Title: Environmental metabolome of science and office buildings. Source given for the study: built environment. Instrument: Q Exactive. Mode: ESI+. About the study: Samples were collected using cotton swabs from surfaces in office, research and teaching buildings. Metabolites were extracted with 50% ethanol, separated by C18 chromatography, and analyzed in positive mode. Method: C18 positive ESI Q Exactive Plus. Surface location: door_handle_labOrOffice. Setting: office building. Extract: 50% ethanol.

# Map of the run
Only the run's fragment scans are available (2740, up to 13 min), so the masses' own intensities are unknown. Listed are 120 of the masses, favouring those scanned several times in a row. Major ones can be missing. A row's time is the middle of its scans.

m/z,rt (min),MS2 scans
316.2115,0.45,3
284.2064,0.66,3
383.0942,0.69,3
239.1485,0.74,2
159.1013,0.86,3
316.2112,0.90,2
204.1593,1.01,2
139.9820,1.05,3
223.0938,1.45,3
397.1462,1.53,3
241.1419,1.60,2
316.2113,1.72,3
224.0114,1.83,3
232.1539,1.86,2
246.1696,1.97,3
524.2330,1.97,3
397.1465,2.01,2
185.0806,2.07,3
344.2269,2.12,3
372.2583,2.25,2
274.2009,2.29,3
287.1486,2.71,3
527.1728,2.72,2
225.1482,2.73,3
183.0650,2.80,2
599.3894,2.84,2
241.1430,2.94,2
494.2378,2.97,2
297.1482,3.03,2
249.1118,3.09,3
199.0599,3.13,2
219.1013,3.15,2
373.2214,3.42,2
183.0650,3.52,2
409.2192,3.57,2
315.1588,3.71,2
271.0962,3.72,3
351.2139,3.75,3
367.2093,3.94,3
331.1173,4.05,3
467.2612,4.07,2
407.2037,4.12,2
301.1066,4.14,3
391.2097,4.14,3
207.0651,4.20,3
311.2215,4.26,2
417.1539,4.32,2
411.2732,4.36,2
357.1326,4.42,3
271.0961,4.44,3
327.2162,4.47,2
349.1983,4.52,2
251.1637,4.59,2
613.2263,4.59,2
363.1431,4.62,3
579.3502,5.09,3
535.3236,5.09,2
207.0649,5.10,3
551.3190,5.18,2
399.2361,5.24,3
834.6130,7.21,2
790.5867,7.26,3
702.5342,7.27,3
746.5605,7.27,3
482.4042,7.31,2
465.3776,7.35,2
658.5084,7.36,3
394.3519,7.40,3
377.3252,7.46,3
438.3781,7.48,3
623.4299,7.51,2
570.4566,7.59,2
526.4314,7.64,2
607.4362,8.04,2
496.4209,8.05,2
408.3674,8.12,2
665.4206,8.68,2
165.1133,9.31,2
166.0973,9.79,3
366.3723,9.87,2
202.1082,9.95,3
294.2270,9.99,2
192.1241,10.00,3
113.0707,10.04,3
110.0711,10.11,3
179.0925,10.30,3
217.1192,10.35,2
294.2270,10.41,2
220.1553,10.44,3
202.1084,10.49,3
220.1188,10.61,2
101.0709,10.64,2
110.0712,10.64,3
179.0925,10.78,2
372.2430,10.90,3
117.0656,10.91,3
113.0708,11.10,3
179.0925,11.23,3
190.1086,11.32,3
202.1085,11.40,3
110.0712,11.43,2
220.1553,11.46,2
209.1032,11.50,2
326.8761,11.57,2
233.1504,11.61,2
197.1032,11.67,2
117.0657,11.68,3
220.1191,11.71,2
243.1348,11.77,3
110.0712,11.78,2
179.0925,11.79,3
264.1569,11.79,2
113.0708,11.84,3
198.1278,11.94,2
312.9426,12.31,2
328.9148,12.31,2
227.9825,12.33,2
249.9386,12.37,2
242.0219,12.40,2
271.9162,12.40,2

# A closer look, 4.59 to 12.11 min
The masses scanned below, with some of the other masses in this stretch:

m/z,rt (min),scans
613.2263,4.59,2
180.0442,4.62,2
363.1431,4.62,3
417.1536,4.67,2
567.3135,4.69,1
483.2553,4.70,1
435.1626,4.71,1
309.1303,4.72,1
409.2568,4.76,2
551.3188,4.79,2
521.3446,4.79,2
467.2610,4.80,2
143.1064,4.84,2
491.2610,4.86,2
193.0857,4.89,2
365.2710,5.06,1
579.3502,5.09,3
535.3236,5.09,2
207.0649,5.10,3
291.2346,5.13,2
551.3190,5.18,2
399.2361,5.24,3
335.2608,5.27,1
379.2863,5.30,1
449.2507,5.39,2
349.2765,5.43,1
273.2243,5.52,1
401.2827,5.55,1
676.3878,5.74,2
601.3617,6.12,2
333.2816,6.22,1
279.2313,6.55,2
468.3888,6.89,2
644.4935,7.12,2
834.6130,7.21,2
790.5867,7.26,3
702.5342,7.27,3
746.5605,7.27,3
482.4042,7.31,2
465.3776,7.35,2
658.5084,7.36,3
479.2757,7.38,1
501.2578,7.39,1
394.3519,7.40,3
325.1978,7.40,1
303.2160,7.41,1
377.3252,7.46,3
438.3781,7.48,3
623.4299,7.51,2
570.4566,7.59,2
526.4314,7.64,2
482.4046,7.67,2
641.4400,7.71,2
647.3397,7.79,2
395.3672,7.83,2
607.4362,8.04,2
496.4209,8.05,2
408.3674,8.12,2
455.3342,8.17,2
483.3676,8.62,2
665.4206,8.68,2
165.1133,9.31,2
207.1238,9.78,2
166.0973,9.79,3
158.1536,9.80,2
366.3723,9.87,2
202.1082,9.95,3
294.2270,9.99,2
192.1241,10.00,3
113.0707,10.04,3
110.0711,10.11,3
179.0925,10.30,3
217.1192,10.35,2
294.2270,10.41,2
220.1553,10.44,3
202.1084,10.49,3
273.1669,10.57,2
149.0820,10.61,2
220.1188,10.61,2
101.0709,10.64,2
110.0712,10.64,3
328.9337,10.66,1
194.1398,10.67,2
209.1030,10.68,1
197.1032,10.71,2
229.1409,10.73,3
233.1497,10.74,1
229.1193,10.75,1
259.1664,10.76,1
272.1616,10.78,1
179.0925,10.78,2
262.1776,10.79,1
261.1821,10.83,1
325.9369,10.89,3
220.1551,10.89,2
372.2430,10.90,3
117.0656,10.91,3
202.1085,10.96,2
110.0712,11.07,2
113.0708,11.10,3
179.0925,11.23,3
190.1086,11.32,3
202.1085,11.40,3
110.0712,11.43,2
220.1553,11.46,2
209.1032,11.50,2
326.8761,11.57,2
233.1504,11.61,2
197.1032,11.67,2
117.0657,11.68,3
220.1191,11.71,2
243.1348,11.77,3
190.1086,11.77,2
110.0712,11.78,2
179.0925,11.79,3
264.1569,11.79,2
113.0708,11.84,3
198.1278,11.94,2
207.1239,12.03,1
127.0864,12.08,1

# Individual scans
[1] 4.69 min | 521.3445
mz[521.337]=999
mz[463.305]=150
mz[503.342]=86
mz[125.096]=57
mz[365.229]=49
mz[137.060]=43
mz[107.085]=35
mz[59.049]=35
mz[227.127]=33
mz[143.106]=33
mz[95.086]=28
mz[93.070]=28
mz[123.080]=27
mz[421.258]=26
By mass alone: 143.106 C8H15O2+, 137.060 C8H9O2+, 125.096 C8H13O+, 123.080 C8H11O+, 107.085 C8H11+, 95.086 C7H11+, 93.070 C7H9+, 59.049 C3H7O+.

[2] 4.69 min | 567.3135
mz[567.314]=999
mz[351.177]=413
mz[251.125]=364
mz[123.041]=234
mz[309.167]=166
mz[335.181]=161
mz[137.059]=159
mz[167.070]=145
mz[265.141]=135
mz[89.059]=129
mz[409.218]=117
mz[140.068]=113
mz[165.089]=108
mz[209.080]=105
Best ion formula, uncertain: C25H52KO11+. This ion alone may not settle the call.

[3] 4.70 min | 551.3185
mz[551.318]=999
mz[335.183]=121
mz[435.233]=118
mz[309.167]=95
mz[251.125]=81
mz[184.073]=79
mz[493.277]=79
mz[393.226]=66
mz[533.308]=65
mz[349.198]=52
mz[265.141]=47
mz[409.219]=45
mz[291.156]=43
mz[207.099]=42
Precursor loses H2O to 533.308.

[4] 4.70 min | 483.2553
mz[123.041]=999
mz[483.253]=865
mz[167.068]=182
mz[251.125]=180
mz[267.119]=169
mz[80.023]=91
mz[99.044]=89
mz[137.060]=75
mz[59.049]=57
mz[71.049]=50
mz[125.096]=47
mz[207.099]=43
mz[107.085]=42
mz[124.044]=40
Best ion formula, uncertain: C23H40NaO9+. Estimated probability 0.59.
Peak assignments: 59.049 = C3H7O+ | 71.049 = C4H7O+ | 99.044 = C5H7O2+ | 107.085 = C8H11+ | 123.041 = C5H8NaO2+ | 125.096 = C8H13O+ | 137.060 = C8H9O2+ | 167.068 = C7H12NaO3+ | 207.099 = C10H16NaO3+ | 251.125 = C12H20NaO4+ | 267.119 = C12H20NaO5+ | 483.253 = C23H40NaO9+ precursor

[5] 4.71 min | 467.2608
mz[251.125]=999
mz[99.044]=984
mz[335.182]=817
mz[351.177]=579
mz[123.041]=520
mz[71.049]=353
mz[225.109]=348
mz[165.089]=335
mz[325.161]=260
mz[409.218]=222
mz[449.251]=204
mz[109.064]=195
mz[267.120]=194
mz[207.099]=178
Precursor loses H2O to 449.251. By mass alone: 109.064 C7H9O+, 99.044 C5H7O2+, 71.049 C4H7O+. Tentative formulas, best first: C23H40NaO8+ 0.23.

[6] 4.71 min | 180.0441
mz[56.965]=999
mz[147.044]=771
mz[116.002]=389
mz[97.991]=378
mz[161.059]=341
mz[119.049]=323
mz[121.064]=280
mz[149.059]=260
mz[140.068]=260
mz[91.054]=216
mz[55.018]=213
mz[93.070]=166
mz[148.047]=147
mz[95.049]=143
Likely calcium adduct ion: CaC6H10N3O+. A better scan would help confirm this. Estimated probability 0.92.

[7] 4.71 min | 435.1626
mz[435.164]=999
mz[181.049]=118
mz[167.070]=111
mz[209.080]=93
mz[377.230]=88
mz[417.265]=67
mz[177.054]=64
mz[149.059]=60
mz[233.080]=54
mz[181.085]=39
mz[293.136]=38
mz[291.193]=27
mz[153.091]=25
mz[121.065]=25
By mass alone: 121.065 C8H9O+. Tentative formulas, best first: C20H28NaO9+ 0.29.

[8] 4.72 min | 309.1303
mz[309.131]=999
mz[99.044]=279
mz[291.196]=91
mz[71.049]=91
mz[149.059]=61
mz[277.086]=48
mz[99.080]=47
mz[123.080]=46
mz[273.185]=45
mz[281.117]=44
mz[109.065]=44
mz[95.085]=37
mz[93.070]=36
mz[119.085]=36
[M+Na]+ of C14H22O6; best candidate, uncertain: C=C(C)C(=O)OCCOCCOCCOC(=O)C(=C)C. This ion alone may not settle the call. Estimated probability 0.62.
Peak assignments: 71.049 = C4H7O+ | 93.070 = C7H9+ | 95.085 = C7H11+ | 99.044 = C5H7O2+ | 99.080 = C6H11O+ | 109.065 = C7H9O+ | 119.085 = C9H11+ | 123.080 = C8H11O+ | 149.059 = C9H9O2+ | 309.131 = C14H22NaO6+ precursor

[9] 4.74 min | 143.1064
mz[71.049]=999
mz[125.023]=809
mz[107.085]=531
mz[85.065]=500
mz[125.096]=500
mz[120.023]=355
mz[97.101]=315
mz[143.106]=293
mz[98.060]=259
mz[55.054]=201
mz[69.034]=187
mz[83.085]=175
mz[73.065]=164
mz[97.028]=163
The ion is C8H15O2+. Estimated probability 1.00.
Peak assignments: 55.054 = C4H7+ | 69.034 = C4H5O+ | 71.049 = C4H7O+ | 73.065 = C4H9O+ | 83.085 = C6H11+ | 85.065 = C5H9O+ | 97.101 = C7H13+ | 107.085 = C8H11+ | 125.096 = C8H13O+ | 143.106 = C8H15O2+ precursor

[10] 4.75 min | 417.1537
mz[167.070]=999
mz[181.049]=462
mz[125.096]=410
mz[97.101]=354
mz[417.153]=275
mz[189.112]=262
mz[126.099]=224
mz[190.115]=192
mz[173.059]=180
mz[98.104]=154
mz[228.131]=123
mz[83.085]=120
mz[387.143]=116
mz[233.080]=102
Best ion formula, uncertain: C22H25O8+. Estimated probability 0.87.
Peak assignments: 83.085 = C6H11+ | 97.101 = C7H13+ | 125.096 = C8H13O+ | 167.070 = C9H11O3+ | 173.059 = C11H9O2+ | 181.049 = C9H9O4+ | 189.112 = C9H17O4+ | 233.080 = C13H13O4+ | 387.143 = C21H23O7+ | 417.153 = C22H25O8+ precursor

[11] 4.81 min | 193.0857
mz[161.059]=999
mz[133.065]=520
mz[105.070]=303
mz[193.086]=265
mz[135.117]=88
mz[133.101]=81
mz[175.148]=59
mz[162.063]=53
The ion is C11H13O3+. Estimated probability 1.00.
Peak assignments: 105.070 = C8H9+ | 133.065 = C9H9O+ | 161.059 = C10H9O2+ | 193.086 = C11H13O3+ precursor

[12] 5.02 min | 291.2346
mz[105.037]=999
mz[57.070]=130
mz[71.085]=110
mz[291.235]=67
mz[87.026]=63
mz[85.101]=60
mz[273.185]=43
Best ion formula, uncertain: C16H35O2S+. Estimated probability 0.54.
Peak assignments: 57.070 = C4H9+ | 71.085 = C5H11+ | 85.101 = C6H13+ | 87.026 = C4H7S+ | 105.037 = C4H9OS+ | 291.235 = C16H35O2S+ precursor

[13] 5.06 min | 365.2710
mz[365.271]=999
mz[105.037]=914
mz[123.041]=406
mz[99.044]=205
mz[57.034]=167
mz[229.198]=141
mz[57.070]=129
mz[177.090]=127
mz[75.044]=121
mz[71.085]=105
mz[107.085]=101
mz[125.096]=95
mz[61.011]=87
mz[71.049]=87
By mass alone: 125.096 C8H13O+, 107.085 C8H11+, 99.044 C5H7O2+, 75.044 C3H7O2+, 71.085 C5H11+, 71.049 C4H7O+, 57.070 C4H9+, 57.034 C3H5O+.

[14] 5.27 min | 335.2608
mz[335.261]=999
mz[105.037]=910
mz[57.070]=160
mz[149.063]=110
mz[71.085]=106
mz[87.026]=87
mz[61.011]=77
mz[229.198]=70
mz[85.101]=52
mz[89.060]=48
Ion C18H39O3S+, likely [M+H]+ of C18H38O3S; structure open. Estimated probability 0.70.
Peak assignments: 57.070 = C4H9+ | 61.011 = C2H5S+ | 71.085 = C5H11+ | 85.101 = C6H13+ | 87.026 = C4H7S+ | 105.037 = C4H9OS+ | 149.063 = C6H13O2S+ | 229.198 = C14H29S+ | 335.261 = C18H39O3S+ precursor
Structure candidates for C18H38O3S [M+H]+, most likely first: 2-[2-(2-dodecylsulfanylethoxy)ethoxy]ethanol, CCCCCCCCCCCCSCCOCCOCCO: 0.29 | none of these: 0.71

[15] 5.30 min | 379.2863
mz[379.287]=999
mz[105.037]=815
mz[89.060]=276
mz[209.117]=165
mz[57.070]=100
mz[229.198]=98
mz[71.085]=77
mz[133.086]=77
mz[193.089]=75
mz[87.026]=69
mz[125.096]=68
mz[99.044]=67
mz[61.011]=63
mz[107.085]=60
By mass alone: 133.086 C6H13O3+, 125.096 C8H13O+, 107.085 C8H11+, 99.044 C5H7O2+, 89.060 C4H9O2+, 71.085 C5H11+, 57.070 C4H9+. Tentative formulas, best first: C20H43O4S+ 0.45.

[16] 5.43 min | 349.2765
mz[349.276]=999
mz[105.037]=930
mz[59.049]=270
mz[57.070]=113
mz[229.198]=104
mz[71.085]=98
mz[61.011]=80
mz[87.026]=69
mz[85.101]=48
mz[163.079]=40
By mass alone: 85.101 C6H13+, 71.085 C5H11+, 59.049 C3H7O+, 57.070 C4H9+. Tentative formulas, best first: C19H41O3S+ 0.36.

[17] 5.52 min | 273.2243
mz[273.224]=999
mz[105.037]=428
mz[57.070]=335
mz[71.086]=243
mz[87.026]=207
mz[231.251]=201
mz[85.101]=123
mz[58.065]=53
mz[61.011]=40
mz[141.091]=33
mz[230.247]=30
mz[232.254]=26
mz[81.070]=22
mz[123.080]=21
Best ion formula, uncertain: C16H33OS+. Estimated probability 0.61.
Peak assignments: 57.070 = C4H9+ | 61.011 = C2H5S+ | 71.086 = C5H11+ | 81.070 = C6H9+ | 85.101 = C6H13+ | 87.026 = C4H7S+ | 105.037 = C4H9OS+ | 273.224 = C16H33OS+ precursor
Structure candidates for C16H32OS [M+H]+, most likely first: hexadecanethioic S-acid, CCCCCCCCCCCCCCCC(=O)S: 0.06 | O-dodecan-3-yl butanethioate, CCCCCCCCCC(CC)OC(=S)CCC: 0.06 | S-dodecan-3-yl butanethioate, CCCCCCCCCC(CC)SC(=O)CCC: 0.05 | O-dodecan-3-yl 2-methylpropanethioate, CCCCCCCCCC(CC)OC(=S)C(C)C: 0.04 | none of these: 0.79

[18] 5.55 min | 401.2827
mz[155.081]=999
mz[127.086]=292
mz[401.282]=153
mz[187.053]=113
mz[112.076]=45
Tentative formulas, best first: C21H41N2O3S+ 0.70. If right, neutral C21H40N2O3S, [M+H]+. If C21H41N2O3S+: fragments: 155.081 C7H11N2O2+, 127.086 C6H11N2O+, 112.076 C6H10NO+.

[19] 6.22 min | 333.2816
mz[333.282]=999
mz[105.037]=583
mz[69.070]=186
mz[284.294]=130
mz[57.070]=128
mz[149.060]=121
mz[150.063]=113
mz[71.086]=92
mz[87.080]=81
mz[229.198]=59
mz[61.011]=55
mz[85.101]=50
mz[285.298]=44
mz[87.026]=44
By mass alone: 87.080 C5H11O+, 85.101 C6H13+, 71.086 C5H11+, 69.070 C5H9+, 57.070 C4H9+.

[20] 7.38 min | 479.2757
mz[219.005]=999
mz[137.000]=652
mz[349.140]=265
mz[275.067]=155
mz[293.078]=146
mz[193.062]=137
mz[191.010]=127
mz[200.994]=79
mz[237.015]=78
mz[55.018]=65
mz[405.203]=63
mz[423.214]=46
Tentative formulas, best first: C23H44O8P+ 0.74. If right, neutral C23H43O8P, [M+H]+. If C23H44O8P+: assigned ions: 423.214 C19H36O8P+, 405.203 C19H34O7P+, 349.140 C15H26O7P+, 293.078 C11H18O7P+, 237.015 C7H10O7P+, 219.005 C7H8O6P+, 200.994 C7H6O5P+, 193.062 C7H14O4P+, 191.010 C6H8O5P+, 137.000 C3H6O4P+, 55.018 C3H3O+.

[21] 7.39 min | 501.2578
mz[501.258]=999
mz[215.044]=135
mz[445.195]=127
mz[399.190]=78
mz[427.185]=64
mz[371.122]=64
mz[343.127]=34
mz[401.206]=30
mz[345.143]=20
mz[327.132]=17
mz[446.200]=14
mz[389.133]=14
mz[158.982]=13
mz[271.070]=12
Precursor loses C4H8 to 445.195. Tentative formulas, best first: C23H43NaO8P+ 0.09.

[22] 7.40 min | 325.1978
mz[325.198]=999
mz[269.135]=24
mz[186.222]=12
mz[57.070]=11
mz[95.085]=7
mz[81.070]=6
Best ion formula, uncertain: C16H30NaO5+. A better scan would help confirm this. Estimated probability 0.77.
Peak assignments: 57.070 = C4H9+ | 81.070 = C6H9+ | 95.085 = C7H11+ | 269.135 = C12H22NaO5+ | 325.198 = C16H30NaO5+ precursor

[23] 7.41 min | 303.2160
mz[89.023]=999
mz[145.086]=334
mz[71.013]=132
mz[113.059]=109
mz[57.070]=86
[M+H]+ of C16H30O5; best candidate, uncertain: dibutyl 2-butoxybutanedioate, CCCCOC(=O)CC(OCCCC)C(=O)OCCCC. Estimated probability 0.60.
Peak assignments: 57.070 = C4H9+ | 71.013 = C3H3O2+ | 89.023 = C3H5O3+ | 113.059 = C6H9O2+ | 145.086 = C7H13O3+
Structure candidates for C16H30O5 [M+H]+, most likely first: dibutyl 2-butoxybutanedioate, CCCCOC(=O)CC(OCCCC)C(=O)OCCCC: 0.60 | bis(2-methylpropyl) 2-(2-methylpropoxy)butanedioate, CC(C)COC(=O)CC(OCC(C)C)C(=O)OCC(C)C: 0.09 | none of these: 0.31

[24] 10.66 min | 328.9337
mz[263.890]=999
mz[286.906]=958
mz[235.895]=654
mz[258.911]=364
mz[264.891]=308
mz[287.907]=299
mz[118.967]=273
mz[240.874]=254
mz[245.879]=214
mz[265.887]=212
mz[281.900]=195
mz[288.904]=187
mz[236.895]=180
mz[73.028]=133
Likely inorganic or metal-containing ion. Estimated probability 0.80.

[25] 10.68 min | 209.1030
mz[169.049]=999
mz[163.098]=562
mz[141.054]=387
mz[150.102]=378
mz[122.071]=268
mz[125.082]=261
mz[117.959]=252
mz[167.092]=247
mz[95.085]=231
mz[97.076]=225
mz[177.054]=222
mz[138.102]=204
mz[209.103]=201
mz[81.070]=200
Ion C9H13N4O2+, likely [M+H]+ of C9H12N4O2; structure open. A better scan would help confirm this. Estimated probability 0.73.
Peak assignments: 81.070 = C6H9+ | 95.085 = C7H11+ | 97.076 = C5H9N2+ | 122.071 = C6H8N3+ | 125.082 = C5H9N4+ | 138.102 = C7H12N3+ | 150.102 = C8H12N3+ | 163.098 = C8H11N4+ | 167.092 = C7H11N4O+ | 209.103 = C9H13N4O2+ precursor

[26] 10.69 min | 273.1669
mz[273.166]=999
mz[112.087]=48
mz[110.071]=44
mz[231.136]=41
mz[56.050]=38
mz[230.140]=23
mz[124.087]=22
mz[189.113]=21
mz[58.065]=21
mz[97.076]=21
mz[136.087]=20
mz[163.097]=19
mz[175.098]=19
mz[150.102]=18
By mass alone: 163.097 C8H11N4+, 150.102 C8H12N3+, 136.087 C7H10N3+, 124.087 C6H10N3+, 112.087 C5H10N3+, 110.071 C5H8N3+, 97.076 C5H9N2+, 58.065 C3H8N+, 56.050 C3H6N+.

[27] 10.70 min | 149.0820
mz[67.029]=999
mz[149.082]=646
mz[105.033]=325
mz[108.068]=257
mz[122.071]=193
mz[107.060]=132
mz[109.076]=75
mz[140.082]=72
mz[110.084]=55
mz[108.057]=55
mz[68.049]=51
Ion C7H9N4+, likely [M+H]+ of C7H8N4; structure open. Estimated probability 0.80.
Peak assignments: 67.029 = C3H3N2+ | 68.049 = C4H6N+ | 107.060 = C6H7N2+ | 108.068 = C6H8N2+• | 109.076 = C6H9N2+ | 122.071 = C6H8N3+ | 149.082 = C7H9N4+ precursor
Structure candidates for C7H8N4 [M+H]+, most likely first: (4,6-Dimethylpyrimidin-2-yl)cyanamide, Cc1cc(C)nc(NC#N)n1: 0.18 | (2,6-dimethylpyrimidin-4-yl)cyanamide, Cc1cc(NC#N)nc(C)n1: 0.10 | 5,7-dimethyl-[1,2,4]triazolo[1,5-a]pyrimidine, Cc1cc(C)n2ncnc2n1: 0.06 | none of these: 0.66

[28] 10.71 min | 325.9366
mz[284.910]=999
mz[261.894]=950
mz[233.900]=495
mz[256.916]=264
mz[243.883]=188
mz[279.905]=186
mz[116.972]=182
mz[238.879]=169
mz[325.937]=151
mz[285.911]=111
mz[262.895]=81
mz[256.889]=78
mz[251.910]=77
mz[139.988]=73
Likely inorganic or metal-containing ion. Estimated probability 0.80.

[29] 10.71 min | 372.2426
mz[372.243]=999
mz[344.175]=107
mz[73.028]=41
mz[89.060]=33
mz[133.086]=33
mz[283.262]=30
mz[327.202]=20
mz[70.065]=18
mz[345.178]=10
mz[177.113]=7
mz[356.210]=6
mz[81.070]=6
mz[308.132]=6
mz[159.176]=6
Best ion formula, uncertain: C25H30N3+.

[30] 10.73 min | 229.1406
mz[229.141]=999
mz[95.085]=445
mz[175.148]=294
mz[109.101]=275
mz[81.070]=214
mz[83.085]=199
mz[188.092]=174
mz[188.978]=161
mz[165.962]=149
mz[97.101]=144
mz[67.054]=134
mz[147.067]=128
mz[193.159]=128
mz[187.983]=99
Not annotated.

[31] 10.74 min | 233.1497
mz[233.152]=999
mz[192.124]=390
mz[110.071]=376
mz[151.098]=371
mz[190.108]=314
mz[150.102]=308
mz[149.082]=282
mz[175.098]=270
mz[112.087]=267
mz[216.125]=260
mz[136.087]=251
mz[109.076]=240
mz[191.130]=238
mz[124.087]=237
Best ion formula, uncertain: C11H17N6+. This ion alone may not settle the call. Estimated probability 0.85.
Peak assignments: 109.076 = C6H9N2+ | 110.071 = C5H8N3+ | 112.087 = C5H10N3+ | 124.087 = C6H10N3+ | 136.087 = C7H10N3+ | 149.082 = C7H9N4+ | 150.102 = C8H12N3+ | 151.098 = C7H11N4+ | 175.098 = C9H11N4+ | 190.108 = C9H12N5+ | 191.130 = C10H15N4+ | 192.124 = C9H14N5+ | 216.125 = C11H14N5+ | 233.152 = C11H17N6+ precursor

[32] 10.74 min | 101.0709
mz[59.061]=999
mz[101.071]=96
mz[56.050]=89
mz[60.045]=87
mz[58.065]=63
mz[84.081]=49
Ion C4H9N2O+, likely [M+H]+ of C4H8N2O; structure open. Estimated probability 0.81.
Peak assignments: 56.050 = C3H6N+ | 58.065 = C3H8N+ | 59.061 = C2H7N2+ | 60.045 = C2H6NO+ | 101.071 = C4H9N2O+ precursor

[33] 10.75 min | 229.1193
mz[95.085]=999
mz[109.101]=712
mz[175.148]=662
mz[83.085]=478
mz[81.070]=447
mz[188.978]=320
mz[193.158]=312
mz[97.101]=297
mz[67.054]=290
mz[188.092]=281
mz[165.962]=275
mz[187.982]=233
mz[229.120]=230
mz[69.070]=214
Best ion formula, uncertain: C11H13N6+. The call may need more than this one scan.

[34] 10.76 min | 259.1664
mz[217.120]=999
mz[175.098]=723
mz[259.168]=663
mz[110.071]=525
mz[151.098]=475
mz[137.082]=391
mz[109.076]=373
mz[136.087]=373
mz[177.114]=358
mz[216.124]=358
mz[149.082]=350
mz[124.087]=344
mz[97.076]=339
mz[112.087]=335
Best ion formula, uncertain: C13H19N6+. This ion alone may not settle the call. Estimated probability 0.77.
Peak assignments: 97.076 = C5H9N2+ | 109.076 = C6H9N2+ | 110.071 = C5H8N3+ | 112.087 = C5H10N3+ | 124.087 = C6H10N3+ | 136.087 = C7H10N3+ | 137.082 = C6H9N4+ | 149.082 = C7H9N4+ | 151.098 = C7H11N4+ | 175.098 = C9H11N4+ | 216.124 = C11H14N5+ | 217.120 = C10H13N6+ | 259.168 = C13H19N6+ precursor

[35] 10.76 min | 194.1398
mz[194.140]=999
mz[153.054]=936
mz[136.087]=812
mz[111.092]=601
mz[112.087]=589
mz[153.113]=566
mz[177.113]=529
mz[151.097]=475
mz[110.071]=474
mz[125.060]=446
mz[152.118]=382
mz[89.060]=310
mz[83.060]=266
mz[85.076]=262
Best ion formula, uncertain: C9H16N5+. Estimated probability 0.88.
Peak assignments: 83.060 = C4H7N2+ | 85.076 = C4H9N2+ | 110.071 = C5H8N3+ | 111.092 = C6H11N2+ | 112.087 = C5H10N3+ | 136.087 = C7H10N3+ | 151.097 = C7H11N4+ | 152.118 = C8H14N3+ | 153.113 = C7H13N4+ | 194.140 = C9H16N5+ precursor

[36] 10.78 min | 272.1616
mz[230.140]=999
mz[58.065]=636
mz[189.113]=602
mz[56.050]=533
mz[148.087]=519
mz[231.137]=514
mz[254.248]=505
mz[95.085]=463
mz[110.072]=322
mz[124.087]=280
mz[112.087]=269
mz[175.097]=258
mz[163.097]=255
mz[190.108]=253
By mass alone: 163.097 C8H11N4+, 124.087 C6H10N3+, 112.087 C5H10N3+, 95.085 C7H11+, 58.065 C3H8N+, 56.050 C3H6N+. Tentative formulas, best first: C13H18N7+ 0.11.

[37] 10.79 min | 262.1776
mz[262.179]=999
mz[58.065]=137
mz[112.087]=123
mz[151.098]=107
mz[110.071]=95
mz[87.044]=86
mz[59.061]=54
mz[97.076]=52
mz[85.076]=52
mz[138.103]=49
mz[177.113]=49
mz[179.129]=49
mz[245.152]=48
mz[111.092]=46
Best ion formula, uncertain: C14H25NNaO2+. This ion alone may not settle the call.

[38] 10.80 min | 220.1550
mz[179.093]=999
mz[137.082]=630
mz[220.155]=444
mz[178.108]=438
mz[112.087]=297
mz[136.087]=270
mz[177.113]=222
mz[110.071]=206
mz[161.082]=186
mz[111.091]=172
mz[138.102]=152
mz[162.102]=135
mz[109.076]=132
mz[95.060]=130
Best ion formula, uncertain: C11H18N5+. Estimated probability 0.52.
Peak assignments: 95.060 = C5H7N2+ | 109.076 = C6H9N2+ | 110.071 = C5H8N3+ | 111.091 = C6H11N2+ | 112.087 = C5H10N3+ | 136.087 = C7H10N3+ | 137.082 = C6H9N4+ | 138.102 = C7H12N3+ | 161.082 = C8H9N4+ | 162.102 = C9H12N3+ | 178.108 = C8H12N5+ | 220.155 = C11H18N5+ precursor

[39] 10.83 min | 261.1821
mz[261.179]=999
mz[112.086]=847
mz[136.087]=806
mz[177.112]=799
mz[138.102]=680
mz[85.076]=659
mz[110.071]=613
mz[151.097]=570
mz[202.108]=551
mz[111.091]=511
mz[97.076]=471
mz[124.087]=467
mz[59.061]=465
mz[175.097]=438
Precursor loses C3H9N to 202.108. By mass alone: 151.097 C7H11N4+, 138.102 C7H12N3+, 136.087 C7H10N3+, 124.087 C6H10N3+, 112.086 C5H10N3+, 111.091 C6H11N2+, 110.071 C5H8N3+, 97.076 C5H9N2+, 85.076 C4H9N2+, 59.061 C2H7N2+.

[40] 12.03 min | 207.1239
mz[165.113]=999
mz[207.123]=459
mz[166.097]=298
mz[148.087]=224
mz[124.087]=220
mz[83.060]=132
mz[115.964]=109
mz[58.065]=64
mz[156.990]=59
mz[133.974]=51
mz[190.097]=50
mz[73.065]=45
The ion is C10H15N4O+. Estimated probability 0.95.
Peak assignments: 58.065 = C3H8N+ | 73.065 = C4H9O+ | 83.060 = C4H7N2+ | 124.087 = C6H10N3+ | 148.087 = C8H10N3+ | 165.113 = C8H13N4+ | 166.097 = C8H12N3O+ | 190.097 = C10H12N3O+ | 207.123 = C10H15N4O+ precursor

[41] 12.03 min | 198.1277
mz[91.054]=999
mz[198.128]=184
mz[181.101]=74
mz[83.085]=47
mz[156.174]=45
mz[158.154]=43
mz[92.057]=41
The ion is C14H16N+. Estimated probability 1.00. Class: Benzene and substituted derivatives.
Peak assignments: 83.085 = C6H11+ | 91.054 = C7H7+ | 181.101 = C14H13+ | 198.128 = C14H16N+ precursor

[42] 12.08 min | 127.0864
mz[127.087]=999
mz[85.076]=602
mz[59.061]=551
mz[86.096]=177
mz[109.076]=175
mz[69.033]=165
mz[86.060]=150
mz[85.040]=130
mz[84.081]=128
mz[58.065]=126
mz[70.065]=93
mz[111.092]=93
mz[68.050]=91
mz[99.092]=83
The ion is C6H11N2O+. Estimated probability 1.00.
Peak assignments: 58.065 = C3H8N+ | 59.061 = C2H7N2+ | 68.050 = C4H6N+ | 69.033 = C4H5O+ | 70.065 = C4H8N+ | 84.081 = C5H10N+ | 85.040 = C3H5N2O+ | 85.076 = C4H9N2+ | 86.060 = C4H8NO+ | 99.092 = C5H11N2+ | 109.076 = C6H9N2+ | 127.087 = C6H11N2O+ precursor

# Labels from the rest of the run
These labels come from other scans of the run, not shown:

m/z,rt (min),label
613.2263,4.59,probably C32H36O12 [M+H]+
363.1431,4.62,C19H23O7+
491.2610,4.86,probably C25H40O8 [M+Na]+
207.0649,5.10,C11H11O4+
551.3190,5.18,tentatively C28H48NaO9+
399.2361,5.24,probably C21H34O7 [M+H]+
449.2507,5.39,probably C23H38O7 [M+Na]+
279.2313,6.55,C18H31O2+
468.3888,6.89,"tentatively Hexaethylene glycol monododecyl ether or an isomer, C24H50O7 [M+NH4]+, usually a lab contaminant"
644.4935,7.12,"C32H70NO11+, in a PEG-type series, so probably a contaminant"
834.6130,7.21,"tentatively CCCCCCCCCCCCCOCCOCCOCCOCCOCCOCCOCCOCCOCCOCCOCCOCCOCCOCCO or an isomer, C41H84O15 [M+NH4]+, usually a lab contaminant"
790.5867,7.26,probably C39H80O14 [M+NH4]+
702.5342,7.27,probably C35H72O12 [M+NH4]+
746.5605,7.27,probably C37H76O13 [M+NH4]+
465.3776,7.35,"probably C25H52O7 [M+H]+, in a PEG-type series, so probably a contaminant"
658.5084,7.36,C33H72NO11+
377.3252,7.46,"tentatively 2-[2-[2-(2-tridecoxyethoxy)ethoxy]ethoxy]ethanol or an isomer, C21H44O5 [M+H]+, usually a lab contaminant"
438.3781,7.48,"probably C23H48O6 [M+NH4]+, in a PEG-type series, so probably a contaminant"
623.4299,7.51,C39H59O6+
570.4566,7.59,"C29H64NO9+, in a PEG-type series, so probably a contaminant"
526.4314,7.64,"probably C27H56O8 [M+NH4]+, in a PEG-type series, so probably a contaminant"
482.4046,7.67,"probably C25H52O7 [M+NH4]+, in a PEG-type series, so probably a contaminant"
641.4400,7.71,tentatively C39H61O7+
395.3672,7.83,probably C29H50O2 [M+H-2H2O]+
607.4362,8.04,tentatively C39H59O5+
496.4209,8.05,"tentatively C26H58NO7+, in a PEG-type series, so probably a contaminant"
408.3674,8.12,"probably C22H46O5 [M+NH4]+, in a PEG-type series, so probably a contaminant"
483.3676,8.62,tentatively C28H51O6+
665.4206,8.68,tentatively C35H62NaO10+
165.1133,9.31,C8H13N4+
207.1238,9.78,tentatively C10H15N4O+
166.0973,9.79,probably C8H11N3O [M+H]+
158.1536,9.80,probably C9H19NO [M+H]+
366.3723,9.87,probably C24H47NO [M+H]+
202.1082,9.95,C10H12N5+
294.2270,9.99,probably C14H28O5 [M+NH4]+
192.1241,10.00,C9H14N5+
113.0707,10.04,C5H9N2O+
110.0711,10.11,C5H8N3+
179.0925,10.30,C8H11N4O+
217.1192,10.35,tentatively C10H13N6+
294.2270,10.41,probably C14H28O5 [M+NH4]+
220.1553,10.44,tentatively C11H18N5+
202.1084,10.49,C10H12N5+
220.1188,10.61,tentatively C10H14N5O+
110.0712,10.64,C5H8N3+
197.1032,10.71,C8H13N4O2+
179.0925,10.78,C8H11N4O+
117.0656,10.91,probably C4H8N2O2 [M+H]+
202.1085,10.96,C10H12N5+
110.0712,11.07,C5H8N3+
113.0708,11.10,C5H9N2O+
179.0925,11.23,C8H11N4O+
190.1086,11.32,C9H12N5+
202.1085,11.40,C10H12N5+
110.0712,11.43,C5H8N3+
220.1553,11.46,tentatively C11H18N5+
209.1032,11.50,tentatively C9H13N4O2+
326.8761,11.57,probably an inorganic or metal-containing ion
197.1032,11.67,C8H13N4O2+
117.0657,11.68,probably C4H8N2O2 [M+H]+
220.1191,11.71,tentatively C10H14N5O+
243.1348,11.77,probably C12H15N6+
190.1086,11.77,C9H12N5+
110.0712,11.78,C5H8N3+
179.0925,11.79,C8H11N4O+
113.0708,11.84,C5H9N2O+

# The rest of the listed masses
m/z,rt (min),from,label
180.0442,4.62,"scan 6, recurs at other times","probably a calcium adduct ion (perhaps background, or a peak's tail)"
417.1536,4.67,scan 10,tentatively C22H25O8+
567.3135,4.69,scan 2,tentatively C25H52KO11+
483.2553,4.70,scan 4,tentatively C23H40NaO9+
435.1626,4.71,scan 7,unassigned
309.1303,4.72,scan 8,"tentatively C=C(C)C(=O)OCCOCCOCCOC(=O)C(=C)C, C14H22O6 [M+Na]+, usually a lab contaminant"
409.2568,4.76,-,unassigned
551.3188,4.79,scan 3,unassigned
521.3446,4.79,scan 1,unassigned
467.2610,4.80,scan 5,unassigned
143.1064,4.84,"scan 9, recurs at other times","C8H15O2+ (perhaps background, or a peak's tail)"
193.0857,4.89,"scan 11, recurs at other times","C11H13O3+ (perhaps background, or a peak's tail)"
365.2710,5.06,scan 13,unassigned
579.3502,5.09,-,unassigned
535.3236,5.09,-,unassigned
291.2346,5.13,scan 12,tentatively C16H35O2S+
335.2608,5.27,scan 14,probably C18H38O3S [M+H]+
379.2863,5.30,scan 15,unassigned
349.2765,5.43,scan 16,unassigned
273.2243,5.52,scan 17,tentatively C16H33OS+
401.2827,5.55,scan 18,unassigned
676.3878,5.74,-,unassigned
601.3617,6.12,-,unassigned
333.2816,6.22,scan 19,unassigned
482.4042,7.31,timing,"probably [M+NH4]+ of the molecule that gives 465.3776 (C25H52O7), in a PEG-type series, so probably a contaminant"
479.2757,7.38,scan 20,unassigned
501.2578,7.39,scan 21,unassigned
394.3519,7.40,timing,"probably [M+NH4]+ of the molecule that gives 377.3252 (C21H44O5), usually a lab contaminant"
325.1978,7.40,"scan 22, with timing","probably [M+Na]+ of the molecule that gives 303.2160 (tentatively dibutyl 2-butoxybutanedioate), usually a lab contaminant"
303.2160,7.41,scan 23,"tentatively dibutyl 2-butoxybutanedioate, C16H30O5 [M+H]+, usually a lab contaminant"
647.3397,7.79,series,"probably an ethoxylated polymer, one of a series with steps of C2H4O"
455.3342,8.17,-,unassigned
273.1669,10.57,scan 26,unassigned
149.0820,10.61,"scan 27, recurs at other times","probably C7H8N4 [M+H]+ (perhaps background, or a peak's tail)"
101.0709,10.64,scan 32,probably C4H8N2O [M+H]+
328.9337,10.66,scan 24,probably an inorganic or metal-containing ion
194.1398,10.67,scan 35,tentatively C9H16N5+
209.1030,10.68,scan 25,probably C9H12N4O2 [M+H]+
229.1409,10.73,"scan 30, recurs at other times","unassigned (perhaps background, or a peak's tail)"
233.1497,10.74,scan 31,tentatively C11H17N6+
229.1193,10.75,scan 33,tentatively C11H13N6+
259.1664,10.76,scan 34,tentatively C13H19N6+
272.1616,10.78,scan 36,unassigned
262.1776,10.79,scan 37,tentatively C14H25NNaO2+
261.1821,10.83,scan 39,unassigned
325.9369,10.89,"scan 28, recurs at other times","probably an inorganic or metal-containing ion (perhaps background, or a peak's tail)"
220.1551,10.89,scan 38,tentatively C11H18N5+
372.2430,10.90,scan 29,tentatively C25H30N3+
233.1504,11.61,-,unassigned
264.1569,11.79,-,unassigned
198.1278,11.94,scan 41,C14H16N+
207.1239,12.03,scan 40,C10H15N4O+
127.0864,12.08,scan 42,C6H11N2O+

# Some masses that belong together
- At 7.35 min, 2 masses probably come from one molecule, C25H52O7, in a PEG-type series, so probably a contaminant: 465.3776 [M+H]+ and 482.4042 [M+NH4]+.
- At 7.41 min, 2 masses probably come from one molecule, tentatively dibutyl 2-butoxybutanedioate (C16H30O5), usually a lab contaminant: 303.2160 [M+H]+ and 325.1978 [M+Na]+.
- At 7.46 min, 2 masses probably come from one molecule, tentatively 2-[2-[2-(2-tridecoxyethoxy)ethoxy]ethoxy]ethanol or an isomer (C21H44O5), usually a lab contaminant: 377.3252 [M+H]+ and 394.3519 [M+NH4]+.